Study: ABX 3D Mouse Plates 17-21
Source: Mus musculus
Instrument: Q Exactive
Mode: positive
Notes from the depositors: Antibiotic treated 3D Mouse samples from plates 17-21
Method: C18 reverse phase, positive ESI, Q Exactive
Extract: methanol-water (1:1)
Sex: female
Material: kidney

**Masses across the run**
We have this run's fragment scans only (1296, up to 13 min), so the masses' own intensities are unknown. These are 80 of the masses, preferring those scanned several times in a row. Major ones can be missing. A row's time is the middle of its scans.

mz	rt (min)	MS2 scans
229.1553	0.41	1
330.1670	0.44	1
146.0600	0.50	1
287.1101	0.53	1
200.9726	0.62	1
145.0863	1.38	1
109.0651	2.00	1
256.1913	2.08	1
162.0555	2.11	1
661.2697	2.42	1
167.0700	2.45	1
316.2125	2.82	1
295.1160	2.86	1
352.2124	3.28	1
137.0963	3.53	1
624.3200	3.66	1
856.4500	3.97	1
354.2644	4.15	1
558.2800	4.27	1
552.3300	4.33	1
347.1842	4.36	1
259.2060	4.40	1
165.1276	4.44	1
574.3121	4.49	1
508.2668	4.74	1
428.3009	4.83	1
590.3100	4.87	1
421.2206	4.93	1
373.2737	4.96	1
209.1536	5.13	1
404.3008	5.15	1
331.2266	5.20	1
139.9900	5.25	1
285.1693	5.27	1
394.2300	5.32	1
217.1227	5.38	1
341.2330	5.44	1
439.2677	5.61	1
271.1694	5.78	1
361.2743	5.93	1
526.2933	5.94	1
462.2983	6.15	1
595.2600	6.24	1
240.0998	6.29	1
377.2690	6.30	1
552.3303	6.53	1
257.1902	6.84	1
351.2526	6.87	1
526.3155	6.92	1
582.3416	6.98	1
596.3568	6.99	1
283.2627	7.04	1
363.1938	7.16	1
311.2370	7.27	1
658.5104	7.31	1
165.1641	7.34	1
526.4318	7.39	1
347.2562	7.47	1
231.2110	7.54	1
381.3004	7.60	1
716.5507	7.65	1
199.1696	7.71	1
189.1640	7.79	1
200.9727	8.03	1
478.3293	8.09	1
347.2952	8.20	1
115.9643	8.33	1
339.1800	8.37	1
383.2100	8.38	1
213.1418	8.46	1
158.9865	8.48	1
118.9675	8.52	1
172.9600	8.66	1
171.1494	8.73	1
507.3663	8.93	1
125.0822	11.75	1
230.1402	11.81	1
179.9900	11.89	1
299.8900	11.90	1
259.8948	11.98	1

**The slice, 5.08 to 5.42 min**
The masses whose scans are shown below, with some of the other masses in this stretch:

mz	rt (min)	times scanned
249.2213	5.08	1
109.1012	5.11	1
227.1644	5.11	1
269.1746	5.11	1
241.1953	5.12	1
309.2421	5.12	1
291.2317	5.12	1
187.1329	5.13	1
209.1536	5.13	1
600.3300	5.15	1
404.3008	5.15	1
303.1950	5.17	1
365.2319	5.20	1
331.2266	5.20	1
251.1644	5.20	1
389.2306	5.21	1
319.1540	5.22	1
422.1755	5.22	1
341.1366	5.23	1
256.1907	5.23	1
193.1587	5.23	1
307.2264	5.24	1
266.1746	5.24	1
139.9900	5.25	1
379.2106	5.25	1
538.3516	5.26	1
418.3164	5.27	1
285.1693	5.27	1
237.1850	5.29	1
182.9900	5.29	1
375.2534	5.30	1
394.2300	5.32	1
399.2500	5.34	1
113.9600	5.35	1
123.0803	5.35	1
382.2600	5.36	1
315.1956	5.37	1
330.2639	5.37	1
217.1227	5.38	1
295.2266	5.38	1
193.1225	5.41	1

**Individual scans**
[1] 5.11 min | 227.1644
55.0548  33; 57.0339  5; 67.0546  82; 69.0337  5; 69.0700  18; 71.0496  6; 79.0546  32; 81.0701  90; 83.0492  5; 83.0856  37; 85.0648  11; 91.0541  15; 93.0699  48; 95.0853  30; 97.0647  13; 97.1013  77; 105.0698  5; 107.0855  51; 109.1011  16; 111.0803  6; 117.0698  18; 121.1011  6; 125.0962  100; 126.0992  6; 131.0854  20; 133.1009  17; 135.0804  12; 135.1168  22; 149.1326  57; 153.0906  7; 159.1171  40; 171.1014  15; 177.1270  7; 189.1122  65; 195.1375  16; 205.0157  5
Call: Ion C13H23O3+, likely [M+H]+ of C13H22O3; structure open. Estimated probability 0.75.
Fragment ions: 55.0548 C4H7+; 57.0339 C3H5O+; 67.0546 C5H7+; 69.0337 C4H5O+; 69.0700 C5H9+; 71.0496 C4H7O+; 79.0546 C6H7+; 81.0701 C6H9+; 83.0492 C5H7O+; 83.0856 C6H11+; 85.0648 C5H9O+; 91.0541 C7H7+; 93.0699 C7H9+; 95.0853 C7H11+; 97.0647 C6H9O+; 97.1013 C7H13+; 105.0698 C8H9+; 107.0855 C8H11+; 109.1011 C8H13+; 111.0803 C7H11O+; 117.0698 C9H9+; 121.1011 C9H13+; 125.0962 C8H13O+; 131.0854 C10H11+; 133.1009 C10H13+; 135.1168 C10H15+ loss of C3H8O3; 149.1326 C11H17+ loss of C2H6O3; 153.0906 C9H13O2+ loss of C4H10O; 159.1171 C12H15+; 171.1014 C9H15O3+ loss of C4H8; 177.1270 C12H17O+; 195.1375 C12H19O2+ loss of CH4O

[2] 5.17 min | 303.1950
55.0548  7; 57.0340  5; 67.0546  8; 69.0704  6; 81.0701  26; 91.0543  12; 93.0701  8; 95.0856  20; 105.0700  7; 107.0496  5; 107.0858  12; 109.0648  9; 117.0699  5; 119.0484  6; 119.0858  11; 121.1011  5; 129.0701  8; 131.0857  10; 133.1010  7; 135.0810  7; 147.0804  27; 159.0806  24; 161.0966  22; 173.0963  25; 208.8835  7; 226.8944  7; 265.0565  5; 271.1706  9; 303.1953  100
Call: Ion formula probably C19H27O3+. Estimated probability 0.61.
Fragment ions: 55.0548 C4H7+; 57.0340 C3H5O+; 67.0546 C5H7+; 69.0704 C5H9+; 81.0701 C6H9+; 91.0543 C7H7+; 93.0701 C7H9+; 95.0856 C7H11+; 105.0700 C8H9+; 107.0496 C7H7O+; 107.0858 C8H11+; 109.0648 C7H9O+; 117.0699 C9H9+; 119.0484 C8H7O+; 119.0858 C9H11+; 121.1011 C9H13+; 129.0701 C10H9+; 131.0857 C10H11+; 133.1010 C10H13+; 135.0810 C9H11O+; 147.0804 C10H11O+; 159.0806 C11H11O+; 161.0966 C11H13O+; 173.0963 C12H13O+; 271.1706 C18H23O2+ loss of CH4O; 303.1953 C19H27O3+ precursor

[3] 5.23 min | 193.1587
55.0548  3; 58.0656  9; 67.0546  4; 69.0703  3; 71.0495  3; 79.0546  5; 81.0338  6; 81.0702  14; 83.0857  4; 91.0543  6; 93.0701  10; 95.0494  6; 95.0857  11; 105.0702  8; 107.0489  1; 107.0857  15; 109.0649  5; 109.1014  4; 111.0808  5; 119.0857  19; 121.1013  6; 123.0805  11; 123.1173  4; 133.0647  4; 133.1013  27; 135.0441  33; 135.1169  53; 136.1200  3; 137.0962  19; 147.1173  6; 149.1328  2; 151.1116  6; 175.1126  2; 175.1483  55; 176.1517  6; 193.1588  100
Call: Ion C13H21O+, likely [M+H]+ of C13H20O; structure open. Estimated probability 0.79.
Fragment ions: 55.0548 C4H7+; 67.0546 C5H7+; 69.0703 C5H9+; 71.0495 C4H7O+; 79.0546 C6H7+; 81.0338 C5H5O+; 81.0702 C6H9+; 83.0857 C6H11+; 91.0543 C7H7+; 93.0701 C7H9+; 95.0494 C6H7O+ loss of C7H14; 95.0857 C7H11+ loss of C6H10O; 105.0702 C8H9+ loss of C5H12O; 107.0857 C8H11+ loss of C5H10O; 109.0649 C7H9O+ loss of C6H12; 109.1014 C8H13+ loss of C5H8O; 111.0808 C7H11O+ loss of C6H10; 119.0857 C9H11+ loss of C4H10O; 121.1013 C9H13+ loss of C4H8O; 123.0805 C8H11O+ loss of C5H10; 123.1173 C9H15+ loss of C4H6O; 133.1013 C10H13+ loss of C3H8O; 135.1169 C10H15+ loss of C3H6O; 137.0962 C9H13O+ loss of C4H8; 147.1173 C11H15+ loss of C2H6O; 151.1116 C10H15O+ loss of C3H6; 175.1483 C13H19+ loss of H2O; 193.1588 C13H21O+ precursor

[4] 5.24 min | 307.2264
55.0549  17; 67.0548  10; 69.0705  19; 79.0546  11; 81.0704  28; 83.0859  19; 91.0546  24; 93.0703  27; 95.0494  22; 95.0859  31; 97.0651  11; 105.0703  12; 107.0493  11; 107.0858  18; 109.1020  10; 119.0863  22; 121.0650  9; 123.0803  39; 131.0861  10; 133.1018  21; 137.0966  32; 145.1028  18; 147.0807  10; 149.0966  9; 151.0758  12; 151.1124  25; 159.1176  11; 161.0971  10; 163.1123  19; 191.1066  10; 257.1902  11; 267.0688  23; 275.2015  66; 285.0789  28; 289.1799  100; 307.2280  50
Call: Ion formula C19H31O3+; adduct and structure open. Estimated probability 1.00.
Fragment ions: 55.0549 C4H7+; 67.0548 C5H7+; 69.0705 C5H9+; 79.0546 C6H7+; 81.0704 C6H9+; 83.0859 C6H11+; 91.0546 C7H7+; 93.0703 C7H9+; 95.0494 C6H7O+; 95.0859 C7H11+; 97.0651 C6H9O+; 105.0703 C8H9+; 107.0493 C7H7O+; 107.0858 C8H11+; 109.1020 C8H13+; 119.0863 C9H11+; 121.0650 C8H9O+; 123.0803 C8H11O+; 131.0861 C10H11+; 133.1018 C10H13+; 137.0966 C9H13O+; 147.0807 C10H11O+; 149.0966 C10H13O+; 151.0758 C9H11O2+; 151.1124 C10H15O+; 159.1176 C12H15+; 161.0971 C11H13O+; 163.1123 C11H15O+; 191.1066 C12H15O2+; 257.1902 C18H25O+; 275.2015 C18H27O2+ loss of CH4O; 307.2280 C19H31O3+ precursor

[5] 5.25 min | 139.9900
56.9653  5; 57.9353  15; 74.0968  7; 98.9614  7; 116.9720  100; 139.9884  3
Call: Likely inorganic or metal-containing ion. Estimated probability 0.80.

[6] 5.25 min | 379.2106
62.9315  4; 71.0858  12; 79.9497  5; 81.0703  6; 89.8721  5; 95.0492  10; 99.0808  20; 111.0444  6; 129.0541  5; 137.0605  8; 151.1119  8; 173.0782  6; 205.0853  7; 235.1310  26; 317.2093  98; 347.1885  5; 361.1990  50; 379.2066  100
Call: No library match. Ranked ion formulas (unconfirmed): C19H32NaO6+, score 0.09. Losses from the precursor: H2O to 361.1990. Fragments with one fitting formula: 151.1119 C10H15O+, 137.0605 C8H9O2+, 111.0444 C6H7O2+, 99.0808 C6H11O+, 95.0492 C6H7O+, 81.0703 C6H9+, 71.0858 C5H11+.

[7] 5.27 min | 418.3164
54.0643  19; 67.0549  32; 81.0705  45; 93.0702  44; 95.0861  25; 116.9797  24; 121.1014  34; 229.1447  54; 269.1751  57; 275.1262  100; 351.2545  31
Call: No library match. No confident formula. Fragments with one fitting formula: 121.1014 C9H13+, 95.0861 C7H11+, 93.0702 C7H9+, 81.0705 C6H9+, 67.0549 C5H7+.

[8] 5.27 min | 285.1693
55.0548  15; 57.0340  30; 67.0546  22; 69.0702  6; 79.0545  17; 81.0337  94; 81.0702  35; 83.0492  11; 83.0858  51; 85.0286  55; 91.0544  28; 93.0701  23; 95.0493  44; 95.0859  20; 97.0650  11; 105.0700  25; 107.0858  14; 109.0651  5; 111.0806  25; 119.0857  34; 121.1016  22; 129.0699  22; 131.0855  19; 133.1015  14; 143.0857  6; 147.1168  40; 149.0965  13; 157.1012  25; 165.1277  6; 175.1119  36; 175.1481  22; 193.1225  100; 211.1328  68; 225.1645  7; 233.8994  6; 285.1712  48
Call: Ion C15H25O5+, likely [M+H]+ of C15H24O5; structure open. Estimated probability 0.73.
Candidates for C15H24O5 [M+H]+, with the chance of each: 0.11 O=C(CCCCCCCc1ccco1)OCC(O)CO (in silico); 0.10 CCC=CCC1C(=O)CCC1CC(=O)OCC(O)CO; 0.79 none of these
Fragment ions: 55.0548 C4H7+; 57.0340 C3H5O+; 67.0546 C5H7+; 69.0702 C5H9+; 79.0545 C6H7+; 81.0337 C5H5O+; 81.0702 C6H9+; 83.0492 C5H7O+; 83.0858 C6H11+; 85.0286 C4H5O2+; 91.0544 C7H7+; 93.0701 C7H9+; 95.0493 C6H7O+; 95.0859 C7H11+; 97.0650 C6H9O+; 105.0700 C8H9+; 107.0858 C8H11+; 109.0651 C7H9O+; 111.0806 C7H11O+; 119.0857 C9H11+; 121.1016 C9H13+; 129.0699 C10H9+; 131.0855 C10H11+; 133.1015 C10H13+; 143.0857 C11H11+; 147.1168 C11H15+; 149.0965 C10H13O+; 157.1012 C12H13+; 165.1277 C11H17O+; 175.1119 C12H15O+; 175.1481 C13H19+; 193.1225 C12H17O2+ loss of C3H8O3; 211.1328 C12H19O3+ loss of C3H6O2; 285.1712 C15H25O5+ precursor

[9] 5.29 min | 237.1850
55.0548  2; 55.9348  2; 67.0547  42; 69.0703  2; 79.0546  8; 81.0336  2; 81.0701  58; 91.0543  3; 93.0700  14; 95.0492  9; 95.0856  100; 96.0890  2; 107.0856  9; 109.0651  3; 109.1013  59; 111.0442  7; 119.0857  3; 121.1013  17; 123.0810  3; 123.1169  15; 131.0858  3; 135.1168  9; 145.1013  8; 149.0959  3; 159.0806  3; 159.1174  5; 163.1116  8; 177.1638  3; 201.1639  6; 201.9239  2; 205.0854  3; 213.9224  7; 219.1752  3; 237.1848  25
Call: Tentatively the lipid FA 15:3 (C15H24O2, [M+H]+). Estimated probability 0.53.
Fragment ions: 67.0547 C5H7+; 79.0546 C6H7+; 81.0701 C6H9+; 93.0700 C7H9+; 95.0492 C6H7O+; 95.0856 C7H11+; 107.0856 C8H11+; 109.1013 C8H13+; 111.0442 C6H7O2+; 121.1013 C9H13+; 123.1169 C9H15+; 135.1168 C10H15+; 159.1174 C12H15+; 163.1116 C11H15O+ loss of C4H10O; 201.1639 C15H21+ loss of 2 H2O; 237.1848 C15H25O2+ precursor

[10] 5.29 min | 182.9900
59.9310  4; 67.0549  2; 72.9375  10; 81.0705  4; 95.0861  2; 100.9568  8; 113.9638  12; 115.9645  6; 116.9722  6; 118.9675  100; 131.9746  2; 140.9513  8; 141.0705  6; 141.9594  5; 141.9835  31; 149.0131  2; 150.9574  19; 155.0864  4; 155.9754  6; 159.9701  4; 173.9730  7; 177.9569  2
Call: Likely inorganic or metal-containing ion. Estimated probability 0.80.

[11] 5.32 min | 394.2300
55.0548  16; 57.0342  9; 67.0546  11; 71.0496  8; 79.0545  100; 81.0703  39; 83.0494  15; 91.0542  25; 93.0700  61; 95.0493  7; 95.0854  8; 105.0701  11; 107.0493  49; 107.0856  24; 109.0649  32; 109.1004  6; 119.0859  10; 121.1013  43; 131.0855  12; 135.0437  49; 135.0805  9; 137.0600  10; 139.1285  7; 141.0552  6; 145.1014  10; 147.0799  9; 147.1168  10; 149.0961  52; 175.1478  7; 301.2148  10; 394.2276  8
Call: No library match. No confident formula. Fragments with one fitting formula: 149.0961 C10H13O+, 147.1168 C11H15+, 145.1014 C11H13+, 141.0552 C7H9O3+, 135.0805 C9H11O+, 131.0855 C10H11+, 121.1013 C9H13+, 119.0859 C9H11+, 109.0649 C7H9O+, 107.0856 C8H11+, 107.0493 C7H7O+, 105.0701 C8H9+, 95.0854 C7H11+, 95.0493 C6H7O+, 93.0700 C7H9+, 91.0542 C7H7+, 83.0494 C5H7O+, 81.0703 C6H9+, 79.0545 C6H7+, 71.0496 C4H7O+, 67.0546 C5H7+, 57.0342 C3H5O+, 55.0548 C4H7+. Possible markers: 91.0542 (benzyl or tropylium).

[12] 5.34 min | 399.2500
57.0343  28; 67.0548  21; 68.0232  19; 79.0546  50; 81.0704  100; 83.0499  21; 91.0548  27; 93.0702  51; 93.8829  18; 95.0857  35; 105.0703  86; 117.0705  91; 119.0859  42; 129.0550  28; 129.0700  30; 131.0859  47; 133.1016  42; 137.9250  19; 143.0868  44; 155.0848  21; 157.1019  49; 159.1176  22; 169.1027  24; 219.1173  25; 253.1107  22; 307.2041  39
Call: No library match. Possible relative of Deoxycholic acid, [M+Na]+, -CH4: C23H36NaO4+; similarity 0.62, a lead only. Ranked ion formulas (unconfirmed): C18H40O7P+, score 0.13. Fragments with one fitting formula: 159.1176 C12H15+, 157.1019 C12H13+, 133.1016 C10H13+, 131.0859 C10H11+, 129.0700 C10H9+, 129.0550 C6H9O3+, 119.0859 C9H11+, 117.0705 C9H9+, 105.0703 C8H9+, 95.0857 C7H11+, 93.0702 C7H9+, 91.0548 C7H7+, 81.0704 C6H9+, 79.0546 C6H7+, 67.0548 C5H7+. Possible markers: 91.0548 (benzyl or tropylium).

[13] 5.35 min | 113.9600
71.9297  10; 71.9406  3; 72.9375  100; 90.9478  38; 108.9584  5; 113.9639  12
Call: Likely inorganic or metal-containing ion. Estimated probability 0.80.

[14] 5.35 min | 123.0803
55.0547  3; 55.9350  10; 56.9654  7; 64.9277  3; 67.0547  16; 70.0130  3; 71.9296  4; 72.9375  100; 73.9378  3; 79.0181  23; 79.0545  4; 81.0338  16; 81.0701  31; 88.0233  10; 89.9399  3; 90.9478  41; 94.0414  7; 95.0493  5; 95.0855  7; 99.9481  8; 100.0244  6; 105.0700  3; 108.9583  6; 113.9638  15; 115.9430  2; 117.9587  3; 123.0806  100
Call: Ion C8H11O+, likely [M+H]+ of C8H10O; structure open.

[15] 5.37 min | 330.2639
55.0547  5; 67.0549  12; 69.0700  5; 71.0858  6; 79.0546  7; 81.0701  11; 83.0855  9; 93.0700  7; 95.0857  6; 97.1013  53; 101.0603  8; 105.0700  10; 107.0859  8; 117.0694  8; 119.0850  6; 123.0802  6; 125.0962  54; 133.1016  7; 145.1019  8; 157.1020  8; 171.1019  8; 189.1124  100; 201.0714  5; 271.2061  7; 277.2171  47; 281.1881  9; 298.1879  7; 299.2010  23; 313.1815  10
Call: Ion C18H36NO4+, likely [M+NH4]+ of C18H32O4; structure open. Estimated probability 0.70. Likely class: Fatty Acyls.
Candidates for C18H32O4 [M+NH4]+, with the chance of each: 0.49 9-[(Z)-non-2-enoxy]-9-oxononanoic acid, CCCCCCC=CCOC(=O)CCCCCCCC(=O)O; 0.51 none of these
Fragment ions: 55.0547 C4H7+; 67.0549 C5H7+; 69.0700 C5H9+; 71.0858 C5H11+; 79.0546 C6H7+; 81.0701 C6H9+; 83.0855 C6H11+; 93.0700 C7H9+; 95.0857 C7H11+; 97.1013 C7H13+; 101.0603 C5H9O2+; 105.0700 C8H9+; 107.0859 C8H11+; 117.0694 C9H9+; 119.0850 C9H11+; 123.0802 C8H11O+; 125.0962 C8H13O+; 133.1016 C10H13+; 145.1019 C11H13+; 157.1020 C12H13+; 171.1019 C9H15O3+; 189.1124 C9H17O4+; 277.2171 C18H29O2+ loss of 2 H2O + NH3

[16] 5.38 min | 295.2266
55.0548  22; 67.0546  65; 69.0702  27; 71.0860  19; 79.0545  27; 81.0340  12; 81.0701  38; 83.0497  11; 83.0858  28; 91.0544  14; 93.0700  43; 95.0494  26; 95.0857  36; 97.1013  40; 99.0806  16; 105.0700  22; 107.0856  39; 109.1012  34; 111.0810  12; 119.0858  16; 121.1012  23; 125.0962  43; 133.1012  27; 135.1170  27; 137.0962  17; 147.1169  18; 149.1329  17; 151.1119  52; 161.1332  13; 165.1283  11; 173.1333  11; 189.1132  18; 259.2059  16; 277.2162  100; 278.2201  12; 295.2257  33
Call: Ion C18H31O3+, likely [M+H]+ of C18H30O3; structure open. Estimated probability 0.98.
Fragment ions: 55.0548 C4H7+; 67.0546 C5H7+; 69.0702 C5H9+; 71.0860 C5H11+; 79.0545 C6H7+; 81.0340 C5H5O+; 81.0701 C6H9+; 83.0497 C5H7O+; 83.0858 C6H11+; 91.0544 C7H7+; 93.0700 C7H9+; 95.0494 C6H7O+; 95.0857 C7H11+; 97.1013 C7H13+; 99.0806 C6H11O+; 105.0700 C8H9+; 107.0856 C8H11+; 109.1012 C8H13+; 111.0810 C7H11O+; 119.0858 C9H11+; 121.1012 C9H13+; 125.0962 C8H13O+; 133.1012 C10H13+; 135.1170 C10H15+; 137.0962 C9H13O+; 147.1169 C11H15+; 149.1329 C11H17+; 151.1119 C10H15O+; 161.1332 C12H17+; 165.1283 C11H17O+; 259.2059 C18H27O+ loss of 2 H2O; 277.2162 C18H29O2+ loss of H2O; 295.2257 C18H31O3+ precursor

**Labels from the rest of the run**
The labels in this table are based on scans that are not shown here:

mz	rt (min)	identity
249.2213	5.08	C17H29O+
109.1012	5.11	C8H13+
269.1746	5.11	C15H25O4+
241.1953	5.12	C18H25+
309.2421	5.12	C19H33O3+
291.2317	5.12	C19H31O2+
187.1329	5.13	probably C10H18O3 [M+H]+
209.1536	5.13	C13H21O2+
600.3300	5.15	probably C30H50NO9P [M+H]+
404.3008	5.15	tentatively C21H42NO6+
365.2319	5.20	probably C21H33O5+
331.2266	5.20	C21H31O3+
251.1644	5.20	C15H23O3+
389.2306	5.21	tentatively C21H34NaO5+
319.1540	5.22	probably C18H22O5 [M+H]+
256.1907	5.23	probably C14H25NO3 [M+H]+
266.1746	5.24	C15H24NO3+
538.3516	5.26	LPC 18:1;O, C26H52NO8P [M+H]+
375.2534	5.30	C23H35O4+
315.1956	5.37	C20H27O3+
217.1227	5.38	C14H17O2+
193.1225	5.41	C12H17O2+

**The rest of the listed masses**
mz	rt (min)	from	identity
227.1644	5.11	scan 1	probably C13H22O3 [M+H]+
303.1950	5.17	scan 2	tentatively C19H27O3+
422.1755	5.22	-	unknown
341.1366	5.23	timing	probably [M+Na]+ of the molecule that gives 319.1540 (C18H22O5)
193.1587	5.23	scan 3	probably C13H20O [M+H]+
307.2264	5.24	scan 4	C19H31O3+
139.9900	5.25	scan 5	probably an inorganic or metal-containing ion
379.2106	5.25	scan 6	unknown
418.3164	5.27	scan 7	unknown
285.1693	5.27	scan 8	probably C15H24O5 [M+H]+
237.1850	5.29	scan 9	tentatively FA 15:3, C15H24O2 [M+H]+
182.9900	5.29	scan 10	probably an inorganic or metal-containing ion
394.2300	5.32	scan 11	unknown
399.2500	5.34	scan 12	unknown
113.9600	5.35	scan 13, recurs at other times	probably an inorganic or metal-containing ion (perhaps background, or a peak's tail)
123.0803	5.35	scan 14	probably C8H10O [M+H]+
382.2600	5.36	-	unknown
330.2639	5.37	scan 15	probably C18H32O4 [M+NH4]+
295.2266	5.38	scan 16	probably C18H30O3 [M+H]+

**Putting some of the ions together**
- At 5.22 min, 2 masses probably come from one molecule, C18H22O5: 319.1540 [M+H]+ and 341.1366 [M+Na]+.